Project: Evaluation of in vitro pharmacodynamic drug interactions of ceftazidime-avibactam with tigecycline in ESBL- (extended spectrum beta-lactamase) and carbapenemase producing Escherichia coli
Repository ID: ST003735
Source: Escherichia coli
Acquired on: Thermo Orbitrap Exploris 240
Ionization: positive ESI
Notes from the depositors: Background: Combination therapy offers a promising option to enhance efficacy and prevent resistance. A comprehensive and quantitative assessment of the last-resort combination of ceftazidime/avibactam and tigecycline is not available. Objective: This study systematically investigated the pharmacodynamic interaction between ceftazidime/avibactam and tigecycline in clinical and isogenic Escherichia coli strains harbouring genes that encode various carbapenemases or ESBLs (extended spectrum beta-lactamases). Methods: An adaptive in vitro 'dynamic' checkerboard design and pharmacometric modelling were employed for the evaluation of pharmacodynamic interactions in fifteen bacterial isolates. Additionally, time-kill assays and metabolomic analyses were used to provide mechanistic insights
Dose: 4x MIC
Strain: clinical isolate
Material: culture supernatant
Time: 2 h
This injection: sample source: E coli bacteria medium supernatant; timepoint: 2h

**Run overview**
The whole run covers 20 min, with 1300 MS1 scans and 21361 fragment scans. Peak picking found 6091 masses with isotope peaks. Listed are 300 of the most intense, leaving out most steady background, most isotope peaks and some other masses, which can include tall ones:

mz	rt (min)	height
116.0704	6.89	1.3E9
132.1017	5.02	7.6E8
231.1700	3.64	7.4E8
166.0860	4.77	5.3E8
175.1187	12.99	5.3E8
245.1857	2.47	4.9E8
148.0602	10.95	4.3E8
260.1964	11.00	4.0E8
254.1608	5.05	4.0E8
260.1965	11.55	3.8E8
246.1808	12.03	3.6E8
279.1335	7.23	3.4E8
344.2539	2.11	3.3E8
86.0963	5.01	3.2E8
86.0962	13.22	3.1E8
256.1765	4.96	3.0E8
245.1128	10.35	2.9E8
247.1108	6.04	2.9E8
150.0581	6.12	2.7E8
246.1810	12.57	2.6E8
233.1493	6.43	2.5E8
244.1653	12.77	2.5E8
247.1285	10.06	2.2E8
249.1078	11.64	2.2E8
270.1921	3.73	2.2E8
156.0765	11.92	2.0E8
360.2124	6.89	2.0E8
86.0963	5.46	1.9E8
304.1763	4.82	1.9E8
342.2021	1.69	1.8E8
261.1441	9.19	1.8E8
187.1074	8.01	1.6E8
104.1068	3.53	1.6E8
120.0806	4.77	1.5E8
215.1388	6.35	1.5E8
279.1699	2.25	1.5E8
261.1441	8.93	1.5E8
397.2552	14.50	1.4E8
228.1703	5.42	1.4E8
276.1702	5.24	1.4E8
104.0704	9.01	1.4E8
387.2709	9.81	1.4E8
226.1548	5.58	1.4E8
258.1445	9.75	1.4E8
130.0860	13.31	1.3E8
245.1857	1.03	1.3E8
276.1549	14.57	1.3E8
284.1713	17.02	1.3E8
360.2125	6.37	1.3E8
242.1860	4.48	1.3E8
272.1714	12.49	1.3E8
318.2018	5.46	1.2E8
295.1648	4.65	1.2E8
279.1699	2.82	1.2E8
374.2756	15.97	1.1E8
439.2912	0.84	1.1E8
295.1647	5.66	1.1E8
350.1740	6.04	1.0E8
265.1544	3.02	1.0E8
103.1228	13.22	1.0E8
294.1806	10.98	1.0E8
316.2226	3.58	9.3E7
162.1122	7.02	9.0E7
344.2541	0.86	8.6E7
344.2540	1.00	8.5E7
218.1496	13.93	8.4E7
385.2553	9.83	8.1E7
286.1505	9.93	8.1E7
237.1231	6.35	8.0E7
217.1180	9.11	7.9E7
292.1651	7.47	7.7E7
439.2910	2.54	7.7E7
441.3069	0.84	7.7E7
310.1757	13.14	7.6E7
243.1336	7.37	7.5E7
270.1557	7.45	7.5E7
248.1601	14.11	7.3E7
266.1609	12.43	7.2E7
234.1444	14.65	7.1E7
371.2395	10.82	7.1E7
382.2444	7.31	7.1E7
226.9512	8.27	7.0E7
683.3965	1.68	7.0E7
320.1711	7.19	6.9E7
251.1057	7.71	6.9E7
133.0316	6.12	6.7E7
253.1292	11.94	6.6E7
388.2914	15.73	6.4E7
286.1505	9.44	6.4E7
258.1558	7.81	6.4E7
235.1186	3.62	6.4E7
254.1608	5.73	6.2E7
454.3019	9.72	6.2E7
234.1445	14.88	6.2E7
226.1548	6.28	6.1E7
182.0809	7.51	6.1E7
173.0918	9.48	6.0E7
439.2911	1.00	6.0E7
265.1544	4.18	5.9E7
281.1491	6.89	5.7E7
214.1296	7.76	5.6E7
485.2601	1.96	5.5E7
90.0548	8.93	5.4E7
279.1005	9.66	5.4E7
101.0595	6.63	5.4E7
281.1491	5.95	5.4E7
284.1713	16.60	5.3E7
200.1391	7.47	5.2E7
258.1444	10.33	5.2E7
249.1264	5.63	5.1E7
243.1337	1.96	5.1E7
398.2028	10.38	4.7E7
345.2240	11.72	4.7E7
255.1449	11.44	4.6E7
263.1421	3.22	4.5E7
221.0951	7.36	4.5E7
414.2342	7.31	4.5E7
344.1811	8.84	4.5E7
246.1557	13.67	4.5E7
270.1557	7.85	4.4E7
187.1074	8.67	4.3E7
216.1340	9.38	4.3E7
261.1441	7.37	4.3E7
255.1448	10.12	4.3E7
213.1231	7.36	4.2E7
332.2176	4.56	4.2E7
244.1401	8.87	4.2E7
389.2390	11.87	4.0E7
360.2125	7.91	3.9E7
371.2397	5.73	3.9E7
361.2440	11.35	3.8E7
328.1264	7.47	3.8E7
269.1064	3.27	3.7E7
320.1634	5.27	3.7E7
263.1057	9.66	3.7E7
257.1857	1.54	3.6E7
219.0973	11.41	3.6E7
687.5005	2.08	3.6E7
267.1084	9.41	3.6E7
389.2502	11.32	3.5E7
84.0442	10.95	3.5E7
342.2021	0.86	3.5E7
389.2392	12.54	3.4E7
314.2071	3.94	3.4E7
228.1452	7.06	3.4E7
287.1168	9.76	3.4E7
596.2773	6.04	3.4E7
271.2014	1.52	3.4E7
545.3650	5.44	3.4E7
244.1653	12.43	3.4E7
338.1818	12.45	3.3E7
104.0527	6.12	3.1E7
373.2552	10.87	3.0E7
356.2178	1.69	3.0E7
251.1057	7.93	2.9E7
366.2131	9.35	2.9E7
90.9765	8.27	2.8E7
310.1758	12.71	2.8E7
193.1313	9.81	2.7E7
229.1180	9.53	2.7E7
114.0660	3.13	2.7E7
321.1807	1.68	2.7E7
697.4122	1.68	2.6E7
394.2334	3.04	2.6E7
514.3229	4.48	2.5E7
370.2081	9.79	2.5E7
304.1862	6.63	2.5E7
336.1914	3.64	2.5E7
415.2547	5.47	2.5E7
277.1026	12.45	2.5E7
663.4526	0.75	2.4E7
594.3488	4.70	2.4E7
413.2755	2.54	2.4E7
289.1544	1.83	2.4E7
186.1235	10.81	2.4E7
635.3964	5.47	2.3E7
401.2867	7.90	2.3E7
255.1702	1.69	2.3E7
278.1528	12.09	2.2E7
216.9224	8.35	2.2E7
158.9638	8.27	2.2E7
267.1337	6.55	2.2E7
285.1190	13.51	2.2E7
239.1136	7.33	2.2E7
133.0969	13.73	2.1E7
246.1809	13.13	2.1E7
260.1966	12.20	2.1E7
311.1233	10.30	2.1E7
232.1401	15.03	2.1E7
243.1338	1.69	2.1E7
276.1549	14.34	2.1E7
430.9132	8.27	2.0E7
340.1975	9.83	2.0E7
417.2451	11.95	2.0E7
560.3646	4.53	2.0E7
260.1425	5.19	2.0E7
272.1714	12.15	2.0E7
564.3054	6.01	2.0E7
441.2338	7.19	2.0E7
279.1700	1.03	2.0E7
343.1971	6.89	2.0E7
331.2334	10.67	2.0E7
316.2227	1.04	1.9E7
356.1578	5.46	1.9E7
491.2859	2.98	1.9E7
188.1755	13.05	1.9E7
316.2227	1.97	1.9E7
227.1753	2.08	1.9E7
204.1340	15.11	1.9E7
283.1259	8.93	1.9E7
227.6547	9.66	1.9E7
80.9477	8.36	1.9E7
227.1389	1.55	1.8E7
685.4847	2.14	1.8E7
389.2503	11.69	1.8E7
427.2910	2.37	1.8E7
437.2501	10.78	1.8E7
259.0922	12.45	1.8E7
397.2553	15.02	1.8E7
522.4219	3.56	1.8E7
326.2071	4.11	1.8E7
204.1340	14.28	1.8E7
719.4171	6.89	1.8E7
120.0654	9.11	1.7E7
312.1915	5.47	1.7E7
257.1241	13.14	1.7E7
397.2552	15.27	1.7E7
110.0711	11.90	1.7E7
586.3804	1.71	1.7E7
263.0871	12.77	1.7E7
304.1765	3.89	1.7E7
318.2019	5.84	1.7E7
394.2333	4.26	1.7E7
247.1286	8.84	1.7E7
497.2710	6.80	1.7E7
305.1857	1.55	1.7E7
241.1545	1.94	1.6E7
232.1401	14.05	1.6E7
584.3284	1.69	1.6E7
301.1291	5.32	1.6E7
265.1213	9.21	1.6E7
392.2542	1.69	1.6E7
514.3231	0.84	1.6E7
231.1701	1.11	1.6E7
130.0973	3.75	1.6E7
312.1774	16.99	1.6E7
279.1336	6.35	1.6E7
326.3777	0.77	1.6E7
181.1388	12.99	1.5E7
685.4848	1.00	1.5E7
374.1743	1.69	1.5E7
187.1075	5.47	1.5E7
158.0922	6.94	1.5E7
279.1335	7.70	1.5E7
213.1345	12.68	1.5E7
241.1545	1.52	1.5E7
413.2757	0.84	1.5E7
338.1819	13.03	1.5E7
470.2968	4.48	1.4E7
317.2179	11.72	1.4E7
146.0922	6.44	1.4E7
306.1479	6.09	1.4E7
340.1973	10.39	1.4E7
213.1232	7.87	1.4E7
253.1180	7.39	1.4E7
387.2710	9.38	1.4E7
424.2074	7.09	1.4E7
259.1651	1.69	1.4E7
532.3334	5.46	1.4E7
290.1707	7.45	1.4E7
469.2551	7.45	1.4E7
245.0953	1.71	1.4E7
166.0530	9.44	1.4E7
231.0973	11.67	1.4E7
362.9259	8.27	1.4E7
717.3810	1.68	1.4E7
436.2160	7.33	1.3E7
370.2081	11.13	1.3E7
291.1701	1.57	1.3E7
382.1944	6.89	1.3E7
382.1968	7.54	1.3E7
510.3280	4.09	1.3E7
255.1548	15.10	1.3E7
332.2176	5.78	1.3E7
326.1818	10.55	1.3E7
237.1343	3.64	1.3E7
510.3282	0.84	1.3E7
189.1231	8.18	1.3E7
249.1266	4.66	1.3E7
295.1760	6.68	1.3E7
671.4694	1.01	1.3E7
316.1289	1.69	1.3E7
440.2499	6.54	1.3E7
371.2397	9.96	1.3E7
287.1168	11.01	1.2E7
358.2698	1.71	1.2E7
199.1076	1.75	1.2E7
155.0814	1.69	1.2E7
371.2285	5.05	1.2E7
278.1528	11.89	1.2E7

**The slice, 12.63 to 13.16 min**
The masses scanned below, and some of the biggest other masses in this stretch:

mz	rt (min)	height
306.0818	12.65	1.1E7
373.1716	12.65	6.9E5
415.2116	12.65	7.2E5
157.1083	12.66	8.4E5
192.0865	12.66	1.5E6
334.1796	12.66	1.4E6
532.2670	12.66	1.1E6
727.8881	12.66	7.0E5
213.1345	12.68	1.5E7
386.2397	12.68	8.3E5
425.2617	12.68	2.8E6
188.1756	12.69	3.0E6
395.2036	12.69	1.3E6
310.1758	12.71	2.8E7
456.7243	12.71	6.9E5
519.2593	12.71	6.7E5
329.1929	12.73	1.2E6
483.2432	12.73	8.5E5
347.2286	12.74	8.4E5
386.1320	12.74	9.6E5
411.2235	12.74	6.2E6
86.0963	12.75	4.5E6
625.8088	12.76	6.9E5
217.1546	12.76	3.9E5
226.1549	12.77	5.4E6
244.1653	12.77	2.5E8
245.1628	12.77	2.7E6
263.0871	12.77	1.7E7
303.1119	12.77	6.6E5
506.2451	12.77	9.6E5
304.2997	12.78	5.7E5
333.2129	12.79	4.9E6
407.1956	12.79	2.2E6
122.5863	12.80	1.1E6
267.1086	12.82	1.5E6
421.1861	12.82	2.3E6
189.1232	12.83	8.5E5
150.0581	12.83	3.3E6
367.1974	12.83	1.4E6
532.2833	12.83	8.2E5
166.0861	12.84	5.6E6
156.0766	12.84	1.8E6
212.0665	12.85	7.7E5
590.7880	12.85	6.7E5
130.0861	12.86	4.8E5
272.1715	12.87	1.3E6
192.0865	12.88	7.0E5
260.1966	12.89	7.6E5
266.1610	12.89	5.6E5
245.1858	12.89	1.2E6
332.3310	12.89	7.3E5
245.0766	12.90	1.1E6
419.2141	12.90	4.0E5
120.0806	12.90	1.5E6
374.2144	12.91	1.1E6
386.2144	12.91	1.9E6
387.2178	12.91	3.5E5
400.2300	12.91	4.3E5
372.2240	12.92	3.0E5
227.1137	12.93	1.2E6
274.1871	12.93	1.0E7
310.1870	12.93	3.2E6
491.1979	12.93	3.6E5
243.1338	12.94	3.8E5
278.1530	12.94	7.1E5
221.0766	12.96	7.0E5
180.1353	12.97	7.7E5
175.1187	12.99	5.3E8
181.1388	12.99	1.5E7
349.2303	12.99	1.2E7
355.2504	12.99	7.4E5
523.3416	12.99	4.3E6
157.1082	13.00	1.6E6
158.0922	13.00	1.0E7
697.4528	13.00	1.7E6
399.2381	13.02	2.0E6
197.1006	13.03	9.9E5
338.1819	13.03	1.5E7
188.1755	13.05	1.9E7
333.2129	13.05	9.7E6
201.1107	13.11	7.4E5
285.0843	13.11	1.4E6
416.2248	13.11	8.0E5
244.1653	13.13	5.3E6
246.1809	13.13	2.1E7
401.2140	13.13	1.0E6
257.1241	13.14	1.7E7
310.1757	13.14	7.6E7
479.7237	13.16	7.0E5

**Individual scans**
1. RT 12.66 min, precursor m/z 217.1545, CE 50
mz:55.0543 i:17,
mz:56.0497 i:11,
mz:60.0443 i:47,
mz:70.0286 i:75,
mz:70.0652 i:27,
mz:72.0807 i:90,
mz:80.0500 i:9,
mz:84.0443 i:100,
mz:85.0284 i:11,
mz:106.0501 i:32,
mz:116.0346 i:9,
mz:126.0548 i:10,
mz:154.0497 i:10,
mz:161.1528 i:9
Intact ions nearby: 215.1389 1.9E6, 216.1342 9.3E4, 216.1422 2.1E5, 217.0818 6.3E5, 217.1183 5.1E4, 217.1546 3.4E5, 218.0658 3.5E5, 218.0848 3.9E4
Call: C10H21N2O3+; most likely C10H20N2O3 as [M+H]+. No structure assigned. Likely class: Carboxylic acids and derivatives.
Peaks:
55.0543 = C4H7+
56.0497 = C3H6N+
60.0443 = C2H6NO+
70.0286 = C3H4NO+
70.0652 = C4H8N+
72.0807 = C4H10N+
80.0500 = C5H6N+
84.0443 = C4H6NO+
85.0284 = C4H5O2+
106.0501 = C3H8NO3+
116.0346 = C4H6NO3+
161.1528 = C9H21O2+

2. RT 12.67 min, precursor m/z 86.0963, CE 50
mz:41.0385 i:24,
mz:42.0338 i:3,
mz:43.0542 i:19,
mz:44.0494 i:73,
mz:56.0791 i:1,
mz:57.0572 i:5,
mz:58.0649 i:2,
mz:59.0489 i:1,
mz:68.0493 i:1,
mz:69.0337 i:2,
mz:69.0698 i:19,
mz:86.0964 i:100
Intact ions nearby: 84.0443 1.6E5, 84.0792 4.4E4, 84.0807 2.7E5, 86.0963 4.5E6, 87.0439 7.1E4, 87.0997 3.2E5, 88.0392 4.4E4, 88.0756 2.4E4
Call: The ion is C5H12N+. Possibly formed in the source.
Peaks:
41.0385 = C3H5+
42.0338 = C2H4N+
43.0542 = C3H7+
44.0494 = C2H6N+
69.0698 = C5H9+
86.0964 = C5H12N+ (precursor)

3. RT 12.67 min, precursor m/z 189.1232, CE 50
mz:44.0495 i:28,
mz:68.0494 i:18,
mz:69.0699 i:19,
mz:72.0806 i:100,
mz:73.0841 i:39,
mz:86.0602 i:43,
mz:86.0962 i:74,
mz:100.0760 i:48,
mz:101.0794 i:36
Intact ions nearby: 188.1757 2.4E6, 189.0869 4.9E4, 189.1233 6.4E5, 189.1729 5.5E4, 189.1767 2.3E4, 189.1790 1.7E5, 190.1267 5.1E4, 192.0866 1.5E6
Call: The ion is C8H17N2O3+. Likely class: Carboxylic acids and derivatives. Possibly formed in the source.
Peaks:
44.0495 = C2H6N+
68.0494 = C4H6N+
69.0699 = C5H9+
72.0806 = C4H10N+
86.0602 = C4H8NO+
86.0962 = C5H12N+
100.0760 = C5H10NO+

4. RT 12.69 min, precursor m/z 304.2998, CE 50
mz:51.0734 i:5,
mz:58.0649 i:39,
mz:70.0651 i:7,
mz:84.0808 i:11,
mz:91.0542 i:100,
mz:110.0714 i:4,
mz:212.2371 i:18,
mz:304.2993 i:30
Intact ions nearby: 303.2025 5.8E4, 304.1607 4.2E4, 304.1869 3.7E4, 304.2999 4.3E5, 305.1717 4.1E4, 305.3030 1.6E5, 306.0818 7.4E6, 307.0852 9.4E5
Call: The ion is C21H38N+.
Peaks:
58.0649 = C3H8N+
70.0651 = C4H8N+
84.0808 = C5H10N+
91.0542 = C7H7+
212.2371 = C14H30N+
304.2993 = C21H38N+ (precursor)

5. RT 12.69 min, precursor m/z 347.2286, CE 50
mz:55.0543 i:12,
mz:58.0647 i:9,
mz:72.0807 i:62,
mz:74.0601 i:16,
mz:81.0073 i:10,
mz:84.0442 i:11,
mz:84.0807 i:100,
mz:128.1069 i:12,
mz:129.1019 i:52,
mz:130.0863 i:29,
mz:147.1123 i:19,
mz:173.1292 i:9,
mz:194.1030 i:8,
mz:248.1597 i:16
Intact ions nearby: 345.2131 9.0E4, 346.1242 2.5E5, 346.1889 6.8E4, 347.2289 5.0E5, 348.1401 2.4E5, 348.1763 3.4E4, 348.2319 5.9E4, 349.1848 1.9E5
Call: C15H31N4O5+; most likely C15H30N4O5 as [M+H]+. No structure assigned. Likely class: Polypeptides.
Peaks:
55.0543 = C4H7+
58.0647 = C3H8N+
72.0807 = C4H10N+
74.0601 = C3H8NO+
81.0073 = C3HN2O+
84.0442 = C4H6NO+
84.0807 = C5H10N+
128.1069 = C7H14NO+
129.1019 = C6H13N2O+
130.0863 = C6H12NO2+
147.1123 = C6H15N2O2+
173.1292 = C8H17N2O2+
194.1030 = C7H16NO5+
248.1597 = C10H22N3O4+
Chance of each structure for C15H30N4O5 [M+H]+:
0.49 threonylvalyllysine, CC(C)C(NC(=O)C(N)C(C)O)C(=O)NC(CCCCN)C(=O)O
0.51 something else

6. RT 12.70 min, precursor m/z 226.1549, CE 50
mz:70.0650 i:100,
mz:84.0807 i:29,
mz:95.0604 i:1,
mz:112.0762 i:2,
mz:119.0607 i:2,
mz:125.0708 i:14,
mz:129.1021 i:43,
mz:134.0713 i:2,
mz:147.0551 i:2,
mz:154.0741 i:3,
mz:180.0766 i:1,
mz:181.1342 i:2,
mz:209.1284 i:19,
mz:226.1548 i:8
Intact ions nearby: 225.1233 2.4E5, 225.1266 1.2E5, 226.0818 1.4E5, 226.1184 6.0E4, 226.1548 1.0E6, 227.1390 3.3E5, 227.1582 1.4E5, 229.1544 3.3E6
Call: The ion is C11H20N3O2+.
Peaks:
70.0650 = C4H8N+
84.0807 = C5H10N+
125.0708 = C6H9N2O+
129.1021 = C6H13N2O+
209.1284 = C11H17N2O2+
226.1548 = C11H20N3O2+ (precursor)

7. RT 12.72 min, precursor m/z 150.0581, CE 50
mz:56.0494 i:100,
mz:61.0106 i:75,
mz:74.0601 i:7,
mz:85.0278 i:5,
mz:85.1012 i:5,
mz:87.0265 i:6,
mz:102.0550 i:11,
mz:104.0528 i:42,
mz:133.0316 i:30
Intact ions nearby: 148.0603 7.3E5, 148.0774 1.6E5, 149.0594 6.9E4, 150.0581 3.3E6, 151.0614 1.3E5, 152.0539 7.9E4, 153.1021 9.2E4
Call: [M+H]+, C5H11NO2S, CSCCC(N)C(=O)O, Methionine [level 2].
Peaks:
56.0494 = C3H6N+
61.0106 = C2H5S+
74.0601 = C3H8NO+
85.0278 = C4H5O2+
87.0265 = C4H7S+
102.0550 = C4H8NO2+
104.0528 = C4H10NS+
133.0316 = C5H9O2S+

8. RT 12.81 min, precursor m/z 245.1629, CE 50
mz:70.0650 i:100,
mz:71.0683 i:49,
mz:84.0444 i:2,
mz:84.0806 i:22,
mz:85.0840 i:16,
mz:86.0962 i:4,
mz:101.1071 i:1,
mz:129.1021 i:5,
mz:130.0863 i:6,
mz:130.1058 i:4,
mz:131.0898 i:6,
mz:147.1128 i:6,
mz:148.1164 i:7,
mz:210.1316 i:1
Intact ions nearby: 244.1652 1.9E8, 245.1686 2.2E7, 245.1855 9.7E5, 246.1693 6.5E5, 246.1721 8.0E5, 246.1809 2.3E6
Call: Fragments with one fitting formula: 84.0806 C5H10N+, 70.0650 C4H8N+. Possible markers: 84.0806 (lysine or pipecolate immonium), 70.0650 (proline immonium). The spectrum may be mixed.

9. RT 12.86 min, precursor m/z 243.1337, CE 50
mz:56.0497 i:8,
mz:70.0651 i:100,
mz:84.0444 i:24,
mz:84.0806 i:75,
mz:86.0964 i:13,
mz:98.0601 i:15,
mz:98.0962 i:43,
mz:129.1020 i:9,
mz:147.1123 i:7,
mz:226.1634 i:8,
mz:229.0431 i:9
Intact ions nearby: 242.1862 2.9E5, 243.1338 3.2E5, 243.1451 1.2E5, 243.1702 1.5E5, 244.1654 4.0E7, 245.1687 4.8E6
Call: Fragments with one fitting formula: 147.1123 C6H15N2O2+, 129.1020 C6H13N2O+, 98.0962 C6H12N+, 98.0601 C5H8NO+, 86.0964 C5H12N+, 84.0806 C5H10N+, 84.0444 C4H6NO+, 70.0651 C4H8N+, 56.0497 C3H6N+. Possible markers: 84.0806 (lysine or pipecolate immonium), 84.0444 (glutamate or glutamine fragment), 70.0651 (proline immonium). The spectrum may be mixed.

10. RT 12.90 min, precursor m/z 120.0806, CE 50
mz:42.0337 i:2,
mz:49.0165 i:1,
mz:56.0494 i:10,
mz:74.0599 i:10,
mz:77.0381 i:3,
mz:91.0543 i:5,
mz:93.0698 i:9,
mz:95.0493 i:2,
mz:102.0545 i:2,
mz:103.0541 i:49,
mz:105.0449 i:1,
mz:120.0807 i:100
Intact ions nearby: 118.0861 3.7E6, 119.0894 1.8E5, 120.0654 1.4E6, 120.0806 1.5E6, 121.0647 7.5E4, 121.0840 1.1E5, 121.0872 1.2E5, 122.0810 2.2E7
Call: The ion is C8H10N+. Possibly formed in the source.
Peaks:
56.0494 = C3H6N+
77.0381 = C6H5+
91.0543 = C7H7+
93.0698 = C7H9+
103.0541 = C8H7+
120.0807 = C8H10N+ (precursor)

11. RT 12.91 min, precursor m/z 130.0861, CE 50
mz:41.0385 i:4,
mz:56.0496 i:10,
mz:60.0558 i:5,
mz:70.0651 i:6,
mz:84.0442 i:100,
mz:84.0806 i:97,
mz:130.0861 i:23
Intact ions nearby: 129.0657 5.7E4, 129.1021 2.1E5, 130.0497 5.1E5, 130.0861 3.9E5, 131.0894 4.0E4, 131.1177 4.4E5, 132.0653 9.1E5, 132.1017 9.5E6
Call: The ion is C6H12NO2+. Likely class: Carboxylic acids and derivatives. Possibly formed in the source.
Peaks:
41.0385 = C3H5+
56.0496 = C3H6N+
70.0651 = C4H8N+
84.0442 = C4H6NO+
84.0806 = C5H10N+
130.0861 = C6H12NO2+ (precursor)

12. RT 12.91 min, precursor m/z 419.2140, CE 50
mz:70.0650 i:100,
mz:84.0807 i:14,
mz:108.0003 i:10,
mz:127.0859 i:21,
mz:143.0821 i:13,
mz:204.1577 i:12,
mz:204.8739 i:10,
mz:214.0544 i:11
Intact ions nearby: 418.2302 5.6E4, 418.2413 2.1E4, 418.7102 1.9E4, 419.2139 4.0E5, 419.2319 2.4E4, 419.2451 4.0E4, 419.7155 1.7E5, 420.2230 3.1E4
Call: Formula candidates: C23H29F2N2O3+ 0.77. If right, neutral C23H28F2N2O3, [M+H]+. If C23H29F2N2O3+: peaks explained: 143.0821 C6H11N2O2+, 127.0859 C6H11N2O+, 84.0807 C5H10N+, 70.0650 C4H8N+.

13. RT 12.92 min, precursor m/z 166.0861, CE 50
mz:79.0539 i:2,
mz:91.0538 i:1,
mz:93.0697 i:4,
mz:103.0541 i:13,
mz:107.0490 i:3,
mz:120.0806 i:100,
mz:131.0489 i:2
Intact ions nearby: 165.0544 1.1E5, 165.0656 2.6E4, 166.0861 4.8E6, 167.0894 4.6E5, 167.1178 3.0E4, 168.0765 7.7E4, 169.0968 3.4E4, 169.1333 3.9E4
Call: [M+H]+ of Phenylalanine (C9H11NO2); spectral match. NC(Cc1ccccc1)C(=O)O.
Peaks:
79.0539 = C6H7+
91.0538 = C7H7+
93.0697 = C7H9+
103.0541 = C8H7+
107.0490 = C7H7O+
120.0806 = C8H10N+
131.0489 = C9H7O+

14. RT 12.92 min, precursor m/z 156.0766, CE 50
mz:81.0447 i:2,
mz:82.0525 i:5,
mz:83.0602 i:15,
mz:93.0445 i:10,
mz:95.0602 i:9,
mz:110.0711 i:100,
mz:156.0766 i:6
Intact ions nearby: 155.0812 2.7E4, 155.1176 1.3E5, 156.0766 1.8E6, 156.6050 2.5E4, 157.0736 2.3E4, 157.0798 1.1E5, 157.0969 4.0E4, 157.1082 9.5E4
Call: histidine, C6H9N3O2, [M+H]+, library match (level 2). SMILES NC(Cc1cnc[nH]1)C(=O)O. Class: Organic acids and derivatives / Carboxylic acids and derivatives.
Peaks:
81.0447 = C4H5N2+
83.0602 = C4H7N2+
93.0445 = C5H5N2+
95.0602 = C5H7N2+
110.0711 = C5H8N3+ histidine immonium
156.0766 = C6H10N3O2+ (precursor)

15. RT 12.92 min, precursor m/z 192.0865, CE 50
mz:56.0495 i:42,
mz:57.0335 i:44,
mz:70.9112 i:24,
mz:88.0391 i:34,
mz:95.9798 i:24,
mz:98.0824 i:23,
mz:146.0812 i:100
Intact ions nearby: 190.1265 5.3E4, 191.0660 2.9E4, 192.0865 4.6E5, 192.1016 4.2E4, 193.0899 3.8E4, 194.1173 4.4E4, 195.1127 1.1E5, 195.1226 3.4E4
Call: C7H14NO5+; most likely C7H13NO5 as [M+H]+. No structure assigned. Likely class: Carboxylic acids and derivatives.
Peaks:
56.0495 = C3H6N+
57.0335 = C3H5O+
88.0391 = C3H6NO2+
146.0812 = C6H12NO3+
Chance of each structure for C7H13NO5 [M+H]+:
0.34 CC1(C(=O)O)NC(CO)(CO)CO1
0.66 something else

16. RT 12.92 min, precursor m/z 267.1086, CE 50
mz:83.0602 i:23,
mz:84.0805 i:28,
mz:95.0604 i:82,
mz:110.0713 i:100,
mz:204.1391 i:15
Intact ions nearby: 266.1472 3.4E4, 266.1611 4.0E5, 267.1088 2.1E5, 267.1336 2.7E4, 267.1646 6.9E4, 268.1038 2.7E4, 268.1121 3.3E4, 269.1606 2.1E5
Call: Tentative composition C11H15N4O4+. Likely class: Carboxylic acids and derivatives.
Peaks:
83.0602 = C4H7N2+
84.0805 = C5H10N+
95.0604 = C5H7N2+
110.0713 = C5H8N3+
Chance of each structure:
0.05 gamma-Glu-His, NC(CCC(=O)NC(Cc1cnc[nH]1)C(=O)O)C(=O)O as [M+H-H2O]+
0.05 O=C1CCC(C(=O)NC(Cc2cnc[nH]2)C(=O)O)N1 as [M+H]+
0.90 something else

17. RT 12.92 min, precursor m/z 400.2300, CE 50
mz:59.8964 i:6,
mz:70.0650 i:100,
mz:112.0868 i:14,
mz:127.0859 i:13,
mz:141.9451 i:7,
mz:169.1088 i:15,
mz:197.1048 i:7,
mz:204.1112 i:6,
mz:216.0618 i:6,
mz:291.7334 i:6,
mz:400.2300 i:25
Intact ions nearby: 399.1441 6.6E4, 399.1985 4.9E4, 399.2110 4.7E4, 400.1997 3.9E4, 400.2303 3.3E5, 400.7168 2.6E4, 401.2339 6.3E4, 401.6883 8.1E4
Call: C16H30N7O5+; most likely C16H29N7O5 as [M+H]+. No structure assigned. Likely class: Polypeptides.
Peaks:
70.0650 = C4H8N+
112.0868 = C5H10N3+
127.0859 = C6H11N2O+
169.1088 = C7H13N4O+
400.2300 = C16H30N7O5+ (precursor)

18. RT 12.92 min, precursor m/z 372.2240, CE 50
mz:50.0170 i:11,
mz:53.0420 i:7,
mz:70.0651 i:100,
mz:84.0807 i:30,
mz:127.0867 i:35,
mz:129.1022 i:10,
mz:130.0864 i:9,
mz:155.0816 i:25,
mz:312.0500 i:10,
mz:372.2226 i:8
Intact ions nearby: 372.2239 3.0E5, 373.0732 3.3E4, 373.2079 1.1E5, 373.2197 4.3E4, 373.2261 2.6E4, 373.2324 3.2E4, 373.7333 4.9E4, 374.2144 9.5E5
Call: C16H30N5O5+; most likely C16H29N5O5 as [M+H]+. No structure assigned. Likely class: Polypeptides.
Peaks:
70.0651 = C4H8N+
84.0807 = C5H10N+
127.0867 = C6H11N2O+
129.1022 = C6H13N2O+
130.0864 = C6H12NO2+
155.0816 = C7H11N2O2+
372.2226 = C16H30N5O5+ (precursor)
Chance of each structure for C16H29N5O5 [M+H]+:
0.23 CC(N)C(=O)NCC(=O)N1CCCC1C(=O)NC(CCCCN)C(=O)O (in silico)
0.77 something else

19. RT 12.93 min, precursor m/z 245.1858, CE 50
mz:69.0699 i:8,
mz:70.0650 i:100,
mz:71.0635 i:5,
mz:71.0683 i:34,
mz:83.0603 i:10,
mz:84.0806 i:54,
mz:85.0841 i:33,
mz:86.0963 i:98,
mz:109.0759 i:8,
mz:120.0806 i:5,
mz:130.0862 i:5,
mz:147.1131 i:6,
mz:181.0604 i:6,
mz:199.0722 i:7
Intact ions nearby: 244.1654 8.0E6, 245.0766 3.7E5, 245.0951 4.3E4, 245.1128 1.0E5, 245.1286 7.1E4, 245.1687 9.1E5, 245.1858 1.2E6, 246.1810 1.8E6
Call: C12H25N2O3+; most likely C12H24N2O3 as [M+H]+. No structure assigned. Likely class: Carboxylic acids and derivatives.
Peaks:
69.0699 = C5H9+
70.0650 = C4H8N+
83.0603 = C4H7N2+
84.0806 = C5H10N+
86.0963 = C5H12N+
109.0759 = C6H9N2+
120.0806 = C8H10N+
130.0862 = C6H12NO2+
147.1131 = C6H15N2O2+

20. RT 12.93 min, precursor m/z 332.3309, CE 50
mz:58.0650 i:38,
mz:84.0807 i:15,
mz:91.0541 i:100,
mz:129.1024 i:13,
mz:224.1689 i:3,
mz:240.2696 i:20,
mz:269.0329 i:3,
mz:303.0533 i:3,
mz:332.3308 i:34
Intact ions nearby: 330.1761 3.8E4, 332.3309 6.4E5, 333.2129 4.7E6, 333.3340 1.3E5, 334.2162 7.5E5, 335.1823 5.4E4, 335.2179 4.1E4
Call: [M]+ of C23H42N: Benzyl-dimethyl-tetradecylammonium, CCCCCCCCCCCCCC[N+](C)(C)Cc1ccccc1, or an isomer much like it. Likely class: Benzene and substituted derivatives.
Peaks:
58.0650 = C3H8N+
84.0807 = C5H10N+
91.0541 = C7H7+
332.3308 = C23H42N+ (precursor)

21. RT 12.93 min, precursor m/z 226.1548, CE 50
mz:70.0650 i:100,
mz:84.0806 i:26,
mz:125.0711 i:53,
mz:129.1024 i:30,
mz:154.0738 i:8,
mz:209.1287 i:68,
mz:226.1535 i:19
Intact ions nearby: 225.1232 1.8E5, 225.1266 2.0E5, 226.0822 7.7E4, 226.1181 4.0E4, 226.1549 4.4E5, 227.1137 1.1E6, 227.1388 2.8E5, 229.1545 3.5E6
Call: C11H20N3O2+; most likely C11H19N3O2 as [M+H]+. No structure assigned. Likely class: Carboxylic acids and derivatives.
Peaks:
70.0650 = C4H8N+
84.0806 = C5H10N+
125.0711 = C6H9N2O+
129.1024 = C6H13N2O+
209.1287 = C11H17N2O2+
226.1535 = C11H20N3O2+ (precursor)

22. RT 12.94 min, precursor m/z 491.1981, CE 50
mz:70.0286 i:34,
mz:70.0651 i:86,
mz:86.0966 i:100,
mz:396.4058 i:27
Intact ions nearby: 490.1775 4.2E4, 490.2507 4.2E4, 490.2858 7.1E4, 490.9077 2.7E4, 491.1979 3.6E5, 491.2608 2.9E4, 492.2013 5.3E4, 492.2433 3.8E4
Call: C19H31N4O11+; most likely C19H30N4O11 as [M+H]+. No structure assigned. Likely class: Polypeptides. This scan alone may not settle the call.
Peaks:
70.0286 = C3H4NO+
70.0651 = C4H8N+
86.0966 = C5H12N+
Chance of each structure for C19H30N4O11 [M+H]+:
0.12 CC(C)CC(N)C(=O)NC(CC(=O)O)C(=O)NC(CC(=O)O)C(=O)NC(CCC(=O)O)C(=O)O (in silico)
0.04 Asp-Leu-Glu-Asp, CC(C)CC(NC(=O)C(N)CC(=O)O)C(=O)NC(CCC(=O)O)C(=O)NC(CC(=O)O)C(=O)O
0.84 something else

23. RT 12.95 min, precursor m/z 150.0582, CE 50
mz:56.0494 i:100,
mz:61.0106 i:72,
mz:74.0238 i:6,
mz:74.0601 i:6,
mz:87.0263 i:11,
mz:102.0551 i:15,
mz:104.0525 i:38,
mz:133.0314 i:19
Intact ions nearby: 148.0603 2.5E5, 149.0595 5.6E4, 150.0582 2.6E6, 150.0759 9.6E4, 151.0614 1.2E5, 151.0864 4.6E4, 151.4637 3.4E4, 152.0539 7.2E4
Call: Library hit: Methionine; C5H11NO2S; [M+H]+; CSCCC(N)C(=O)O.
Peaks:
56.0494 = C3H6N+
61.0106 = C2H5S+
74.0238 = C2H4NO2+
74.0601 = C3H8NO+
87.0263 = C4H7S+
102.0551 = C4H8NO2+
104.0525 = C4H10NS+
133.0314 = C5H9O2S+

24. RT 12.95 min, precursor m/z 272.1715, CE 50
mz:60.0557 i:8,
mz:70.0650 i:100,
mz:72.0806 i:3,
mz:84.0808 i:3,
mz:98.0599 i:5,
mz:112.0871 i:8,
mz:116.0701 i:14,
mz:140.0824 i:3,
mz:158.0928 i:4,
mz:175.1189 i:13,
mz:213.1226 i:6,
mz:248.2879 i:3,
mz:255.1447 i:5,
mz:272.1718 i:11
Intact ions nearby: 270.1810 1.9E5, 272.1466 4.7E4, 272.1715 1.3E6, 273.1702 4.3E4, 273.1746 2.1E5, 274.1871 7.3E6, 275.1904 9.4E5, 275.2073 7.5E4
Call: C11H22N5O3+; most likely C11H21N5O3 as [M+H]+. No structure assigned.
Peaks:
70.0650 = C4H8N+
98.0599 = C5H8NO+
112.0871 = C5H10N3+
116.0701 = C5H10NO2+
175.1189 = C6H15N4O2+
213.1226 = C10H17N2O3+
255.1447 = C11H19N4O3+
272.1718 = C11H22N5O3+ (precursor)
Chance of each structure for C11H21N5O3 [M+H]+:
0.40 NC(N)=NCCCC(N)C(=O)N1CCCC1C(=O)O
0.07 Prolylarginine, N=C(N)NCCCC(NC(=O)C1CCCN1)C(=O)O
0.53 something else

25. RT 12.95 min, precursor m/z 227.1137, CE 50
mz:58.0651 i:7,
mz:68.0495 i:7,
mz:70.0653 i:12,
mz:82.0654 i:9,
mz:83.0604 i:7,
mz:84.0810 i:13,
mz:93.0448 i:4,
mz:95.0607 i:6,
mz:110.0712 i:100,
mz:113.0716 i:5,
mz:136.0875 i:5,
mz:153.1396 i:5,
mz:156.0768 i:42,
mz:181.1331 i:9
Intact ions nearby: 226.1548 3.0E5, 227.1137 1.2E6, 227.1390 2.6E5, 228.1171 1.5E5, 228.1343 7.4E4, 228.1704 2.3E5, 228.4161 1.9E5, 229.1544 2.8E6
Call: C9H15N4O3+; most likely C9H14N4O3 as [M+H]+. No structure assigned. Likely class: Carboxylic acids and derivatives.
Peaks:
58.0651 = C3H8N+
68.0495 = C4H6N+
70.0653 = C4H8N+
82.0654 = C5H8N+
83.0604 = C4H7N2+
84.0810 = C5H10N+
93.0448 = C5H5N2+
95.0607 = C5H7N2+
110.0712 = C5H8N3+
113.0716 = C5H9N2O+
136.0875 = C7H10N3+
156.0768 = C6H10N3O2+
Chance of each structure for C9H14N4O3 [M+H]+:
0.45 Alanylhistidine, CC(N)C(=O)NC(Cc1cnc[nH]1)C(=O)O
0.04 Carnosine, NCCC(=O)NC(Cc1cnc[nH]1)C(=O)O
0.51 something else

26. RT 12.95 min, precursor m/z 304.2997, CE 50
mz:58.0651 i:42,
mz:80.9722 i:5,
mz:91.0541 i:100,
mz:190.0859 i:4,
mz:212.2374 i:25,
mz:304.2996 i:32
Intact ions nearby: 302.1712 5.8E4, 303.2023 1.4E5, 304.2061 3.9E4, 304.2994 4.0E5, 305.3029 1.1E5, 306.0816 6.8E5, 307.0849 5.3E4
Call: The ion is C21H38N+. Likely class: Benzene and substituted derivatives.
Peaks:
58.0651 = C3H8N+
91.0541 = C7H7+
212.2374 = C14H30N+
304.2996 = C21H38N+ (precursor)

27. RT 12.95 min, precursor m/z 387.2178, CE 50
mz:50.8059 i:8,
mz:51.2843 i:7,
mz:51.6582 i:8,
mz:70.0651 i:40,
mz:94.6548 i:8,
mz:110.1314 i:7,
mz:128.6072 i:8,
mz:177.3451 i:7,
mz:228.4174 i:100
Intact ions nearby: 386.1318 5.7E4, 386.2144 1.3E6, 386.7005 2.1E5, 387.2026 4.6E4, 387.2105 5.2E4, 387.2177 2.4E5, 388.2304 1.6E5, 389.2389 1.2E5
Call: The ion is C15H28N7O5+. What was isolated is the M+1 isotope of that ion.

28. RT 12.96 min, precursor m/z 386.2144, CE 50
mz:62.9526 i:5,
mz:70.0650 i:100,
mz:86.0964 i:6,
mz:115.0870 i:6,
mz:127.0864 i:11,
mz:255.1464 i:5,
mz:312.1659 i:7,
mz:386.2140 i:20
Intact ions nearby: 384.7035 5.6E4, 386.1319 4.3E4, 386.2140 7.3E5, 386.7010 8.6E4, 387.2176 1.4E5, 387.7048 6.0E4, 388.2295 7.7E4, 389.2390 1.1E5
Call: C15H28N7O5+; most likely C15H27N7O5 as [M+H]+. No structure assigned.
Peaks:
70.0650 = C4H8N+
86.0964 = C5H12N+
115.0870 = C5H11N2O+
127.0864 = C6H11N2O+
312.1659 = C13H22N5O4+
386.2140 = C15H28N7O5+ (precursor)
Chance of each structure for C15H27N7O5 [M+H]+:
0.13 NCC(=O)NCC(=O)N1CCCC1C(=O)NC(CCCN=C(N)N)C(=O)O
0.87 something else

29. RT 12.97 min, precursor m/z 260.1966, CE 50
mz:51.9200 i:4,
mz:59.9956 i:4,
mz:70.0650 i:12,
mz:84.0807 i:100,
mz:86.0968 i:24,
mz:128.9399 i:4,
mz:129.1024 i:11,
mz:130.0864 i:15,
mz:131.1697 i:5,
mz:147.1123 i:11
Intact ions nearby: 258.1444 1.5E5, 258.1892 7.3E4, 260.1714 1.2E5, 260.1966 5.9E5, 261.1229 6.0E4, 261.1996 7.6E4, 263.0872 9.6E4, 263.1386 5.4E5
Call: C12H26N3O3+; most likely C12H25N3O3 as [M+H]+. No structure assigned. Likely class: Carboxylic acids and derivatives.
Peaks:
70.0650 = C4H8N+
84.0807 = C5H10N+
86.0968 = C5H12N+
129.1024 = C6H13N2O+
130.0864 = C6H12NO2+
147.1123 = C6H15N2O2+

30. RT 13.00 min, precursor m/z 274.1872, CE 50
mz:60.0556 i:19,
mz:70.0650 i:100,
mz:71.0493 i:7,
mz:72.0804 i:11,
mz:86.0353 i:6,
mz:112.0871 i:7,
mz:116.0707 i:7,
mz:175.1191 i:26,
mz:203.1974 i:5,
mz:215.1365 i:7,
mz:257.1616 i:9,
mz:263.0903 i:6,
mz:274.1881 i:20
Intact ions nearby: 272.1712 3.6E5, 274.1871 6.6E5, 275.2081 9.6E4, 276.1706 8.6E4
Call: C11H24N5O3+; most likely C11H23N5O3 as [M+H]+. No structure assigned. Likely class: Carboxylic acids and derivatives.
Peaks:
70.0650 = C4H8N+
71.0493 = C4H7O+
72.0804 = C4H10N+
112.0871 = C5H10N3+
116.0707 = C5H10NO2+
175.1191 = C6H15N4O2+
274.1881 = C11H24N5O3+ (precursor)
Chance of each structure for C11H23N5O3 [M+H]+:
0.10 Arg-Val, CC(C)C(NC(=O)C(N)CCCNC(=N)N)C(=O)O
0.90 something else

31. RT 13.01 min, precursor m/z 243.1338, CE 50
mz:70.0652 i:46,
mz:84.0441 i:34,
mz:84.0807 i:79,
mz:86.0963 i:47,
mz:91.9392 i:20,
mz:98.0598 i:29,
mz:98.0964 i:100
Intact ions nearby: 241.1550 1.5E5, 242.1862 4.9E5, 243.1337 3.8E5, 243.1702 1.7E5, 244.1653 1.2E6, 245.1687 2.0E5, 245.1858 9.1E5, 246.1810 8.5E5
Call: The ion is C11H19N2O4+.
Peaks:
70.0652 = C4H8N+
84.0441 = C4H6NO+
84.0807 = C5H10N+
86.0963 = C5H12N+
98.0598 = C5H8NO+
98.0964 = C6H12N+

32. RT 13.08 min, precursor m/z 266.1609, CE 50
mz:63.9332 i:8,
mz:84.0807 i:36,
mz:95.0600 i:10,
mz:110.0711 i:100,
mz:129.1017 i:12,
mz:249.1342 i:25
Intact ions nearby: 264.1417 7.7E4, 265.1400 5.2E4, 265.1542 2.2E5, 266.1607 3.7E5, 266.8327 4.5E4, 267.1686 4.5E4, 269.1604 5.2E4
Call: The ion is C12H20N5O2+.
Peaks:
84.0807 = C5H10N+
95.0600 = C5H7N2+
110.0711 = C5H8N3+
129.1017 = C6H13N2O+
249.1342 = C12H17N4O2+

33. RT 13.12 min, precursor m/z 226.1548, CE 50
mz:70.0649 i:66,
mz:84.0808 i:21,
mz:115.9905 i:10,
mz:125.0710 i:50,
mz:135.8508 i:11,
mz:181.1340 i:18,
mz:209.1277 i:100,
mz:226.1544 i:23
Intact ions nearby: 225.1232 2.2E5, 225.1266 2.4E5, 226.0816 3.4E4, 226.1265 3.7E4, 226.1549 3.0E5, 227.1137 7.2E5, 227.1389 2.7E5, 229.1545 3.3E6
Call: C11H20N3O2+; most likely C11H19N3O2 as [M+H]+. No structure assigned. Likely class: Carboxylic acids and derivatives.
Peaks:
70.0649 = C4H8N+
84.0808 = C5H10N+
125.0710 = C6H9N2O+
181.1340 = C10H17N2O+
209.1277 = C11H17N2O2+
226.1544 = C11H20N3O2+ (precursor)

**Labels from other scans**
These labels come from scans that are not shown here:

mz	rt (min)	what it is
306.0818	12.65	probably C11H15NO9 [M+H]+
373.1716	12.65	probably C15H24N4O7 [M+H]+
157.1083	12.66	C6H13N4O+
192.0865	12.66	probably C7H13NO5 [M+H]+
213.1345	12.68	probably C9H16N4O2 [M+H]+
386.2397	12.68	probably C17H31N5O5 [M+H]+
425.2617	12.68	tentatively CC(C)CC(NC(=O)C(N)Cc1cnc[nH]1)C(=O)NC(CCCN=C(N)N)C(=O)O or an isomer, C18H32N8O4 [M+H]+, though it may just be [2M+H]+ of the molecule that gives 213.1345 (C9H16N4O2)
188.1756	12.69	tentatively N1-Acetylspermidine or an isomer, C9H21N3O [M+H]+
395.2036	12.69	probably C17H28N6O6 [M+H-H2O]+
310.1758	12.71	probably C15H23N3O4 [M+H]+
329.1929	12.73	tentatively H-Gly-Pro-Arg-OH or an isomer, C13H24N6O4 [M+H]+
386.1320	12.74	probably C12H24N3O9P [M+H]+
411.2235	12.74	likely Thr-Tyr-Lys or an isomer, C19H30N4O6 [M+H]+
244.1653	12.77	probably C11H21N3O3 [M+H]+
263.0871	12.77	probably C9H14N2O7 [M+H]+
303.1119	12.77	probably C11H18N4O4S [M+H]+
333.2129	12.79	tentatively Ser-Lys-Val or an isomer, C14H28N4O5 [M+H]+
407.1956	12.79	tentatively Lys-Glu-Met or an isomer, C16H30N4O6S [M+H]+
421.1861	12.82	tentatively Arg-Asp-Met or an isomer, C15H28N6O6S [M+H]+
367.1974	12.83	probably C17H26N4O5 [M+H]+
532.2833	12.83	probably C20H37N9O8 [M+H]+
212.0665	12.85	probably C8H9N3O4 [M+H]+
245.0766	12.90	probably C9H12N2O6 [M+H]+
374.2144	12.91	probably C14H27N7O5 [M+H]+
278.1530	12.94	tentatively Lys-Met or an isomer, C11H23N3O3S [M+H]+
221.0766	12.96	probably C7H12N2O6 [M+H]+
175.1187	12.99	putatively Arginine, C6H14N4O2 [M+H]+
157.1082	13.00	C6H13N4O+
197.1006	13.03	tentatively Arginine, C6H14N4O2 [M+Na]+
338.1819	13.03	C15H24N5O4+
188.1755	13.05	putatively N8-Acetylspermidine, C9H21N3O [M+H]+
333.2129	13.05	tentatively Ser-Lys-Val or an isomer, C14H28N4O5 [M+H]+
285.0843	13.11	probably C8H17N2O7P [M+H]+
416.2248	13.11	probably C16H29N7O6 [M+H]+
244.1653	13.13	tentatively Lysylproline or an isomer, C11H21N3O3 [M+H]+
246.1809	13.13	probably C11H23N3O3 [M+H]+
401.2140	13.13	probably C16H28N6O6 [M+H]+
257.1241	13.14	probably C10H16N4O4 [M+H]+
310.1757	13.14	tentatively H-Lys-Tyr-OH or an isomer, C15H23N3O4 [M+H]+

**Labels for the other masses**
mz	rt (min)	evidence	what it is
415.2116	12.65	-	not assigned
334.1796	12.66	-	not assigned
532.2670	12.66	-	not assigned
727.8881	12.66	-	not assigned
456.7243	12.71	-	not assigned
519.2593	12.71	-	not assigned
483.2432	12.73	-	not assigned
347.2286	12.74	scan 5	probably C15H30N4O5 [M+H]+
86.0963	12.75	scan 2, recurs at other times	C5H12N+ (perhaps background, or a peak's tail)
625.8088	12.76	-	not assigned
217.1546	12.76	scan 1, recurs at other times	probably C10H20N2O3 [M+H]+ (perhaps background, or a peak's tail)
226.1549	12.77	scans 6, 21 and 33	probably C11H19N3O2 [M+H]+
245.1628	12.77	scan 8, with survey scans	probably an isotope peak of 244.1653
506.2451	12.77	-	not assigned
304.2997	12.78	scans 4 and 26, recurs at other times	C21H38N+ (perhaps background, or a peak's tail)
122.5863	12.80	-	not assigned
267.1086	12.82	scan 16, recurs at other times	tentatively C11H15N4O4+ (perhaps background, or a peak's tail)
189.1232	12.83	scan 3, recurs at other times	C8H17N2O3+ (perhaps background, or a peak's tail)
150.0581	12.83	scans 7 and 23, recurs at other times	putatively Methionine, C5H11NO2S [M+H]+ (perhaps background, or a peak's tail)
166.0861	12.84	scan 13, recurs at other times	putatively Phenylalanine, C9H11NO2 [M+H]+ (perhaps background, or a peak's tail)
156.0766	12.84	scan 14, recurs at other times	putatively histidine, C6H9N3O2 [M+H]+ (perhaps background, or a peak's tail)
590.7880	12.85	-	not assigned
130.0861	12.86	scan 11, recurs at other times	C6H12NO2+ (perhaps background, or a peak's tail)
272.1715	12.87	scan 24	probably C11H21N5O3 [M+H]+
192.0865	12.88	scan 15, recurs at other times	probably C7H13NO5 [M+H]+ (perhaps background, or a peak's tail)
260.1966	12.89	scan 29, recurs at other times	probably C12H25N3O3 [M+H]+ (perhaps background, or a peak's tail)
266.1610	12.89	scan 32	C12H20N5O2+
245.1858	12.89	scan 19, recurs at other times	probably C12H24N2O3 [M+H]+ (perhaps background, or a peak's tail)
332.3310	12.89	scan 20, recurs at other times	Benzyl-dimethyl-tetradecylammonium or an isomer, C23H42N [M]+, usually a lab contaminant (perhaps background, or a peak's tail)
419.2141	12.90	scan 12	not assigned
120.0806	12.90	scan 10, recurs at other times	C8H10N+ (perhaps background, or a peak's tail)
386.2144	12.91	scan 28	probably C15H27N7O5 [M+H]+
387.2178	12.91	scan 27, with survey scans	probably an isotope peak of 386.2144
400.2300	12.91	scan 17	probably C16H29N7O5 [M+H]+
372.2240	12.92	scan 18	probably C16H29N5O5 [M+H]+
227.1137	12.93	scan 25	probably C9H14N4O3 [M+H]+
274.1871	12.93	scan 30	probably C11H23N5O3 [M+H]+
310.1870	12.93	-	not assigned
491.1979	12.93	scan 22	probably C19H30N4O11 [M+H]+
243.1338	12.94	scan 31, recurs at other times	C11H19N2O4+ (perhaps background, or a peak's tail)
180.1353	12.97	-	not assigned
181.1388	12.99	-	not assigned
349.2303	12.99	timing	probably [2M+H]+ of the molecule that gives 175.1187 (putatively Arginine)
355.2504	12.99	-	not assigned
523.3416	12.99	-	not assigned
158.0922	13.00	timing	probably [M+H-NH3]+ of the molecule that gives 175.1187 (putatively Arginine)
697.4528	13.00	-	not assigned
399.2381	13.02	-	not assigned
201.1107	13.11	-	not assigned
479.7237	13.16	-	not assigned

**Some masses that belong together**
- At 12.99 min, 3 masses probably come from one molecule, putatively Arginine (C6H14N4O2): 175.1187 [M+H]+, 349.2303 [2M+H]+ and 158.0922 [M+H-NH3]+.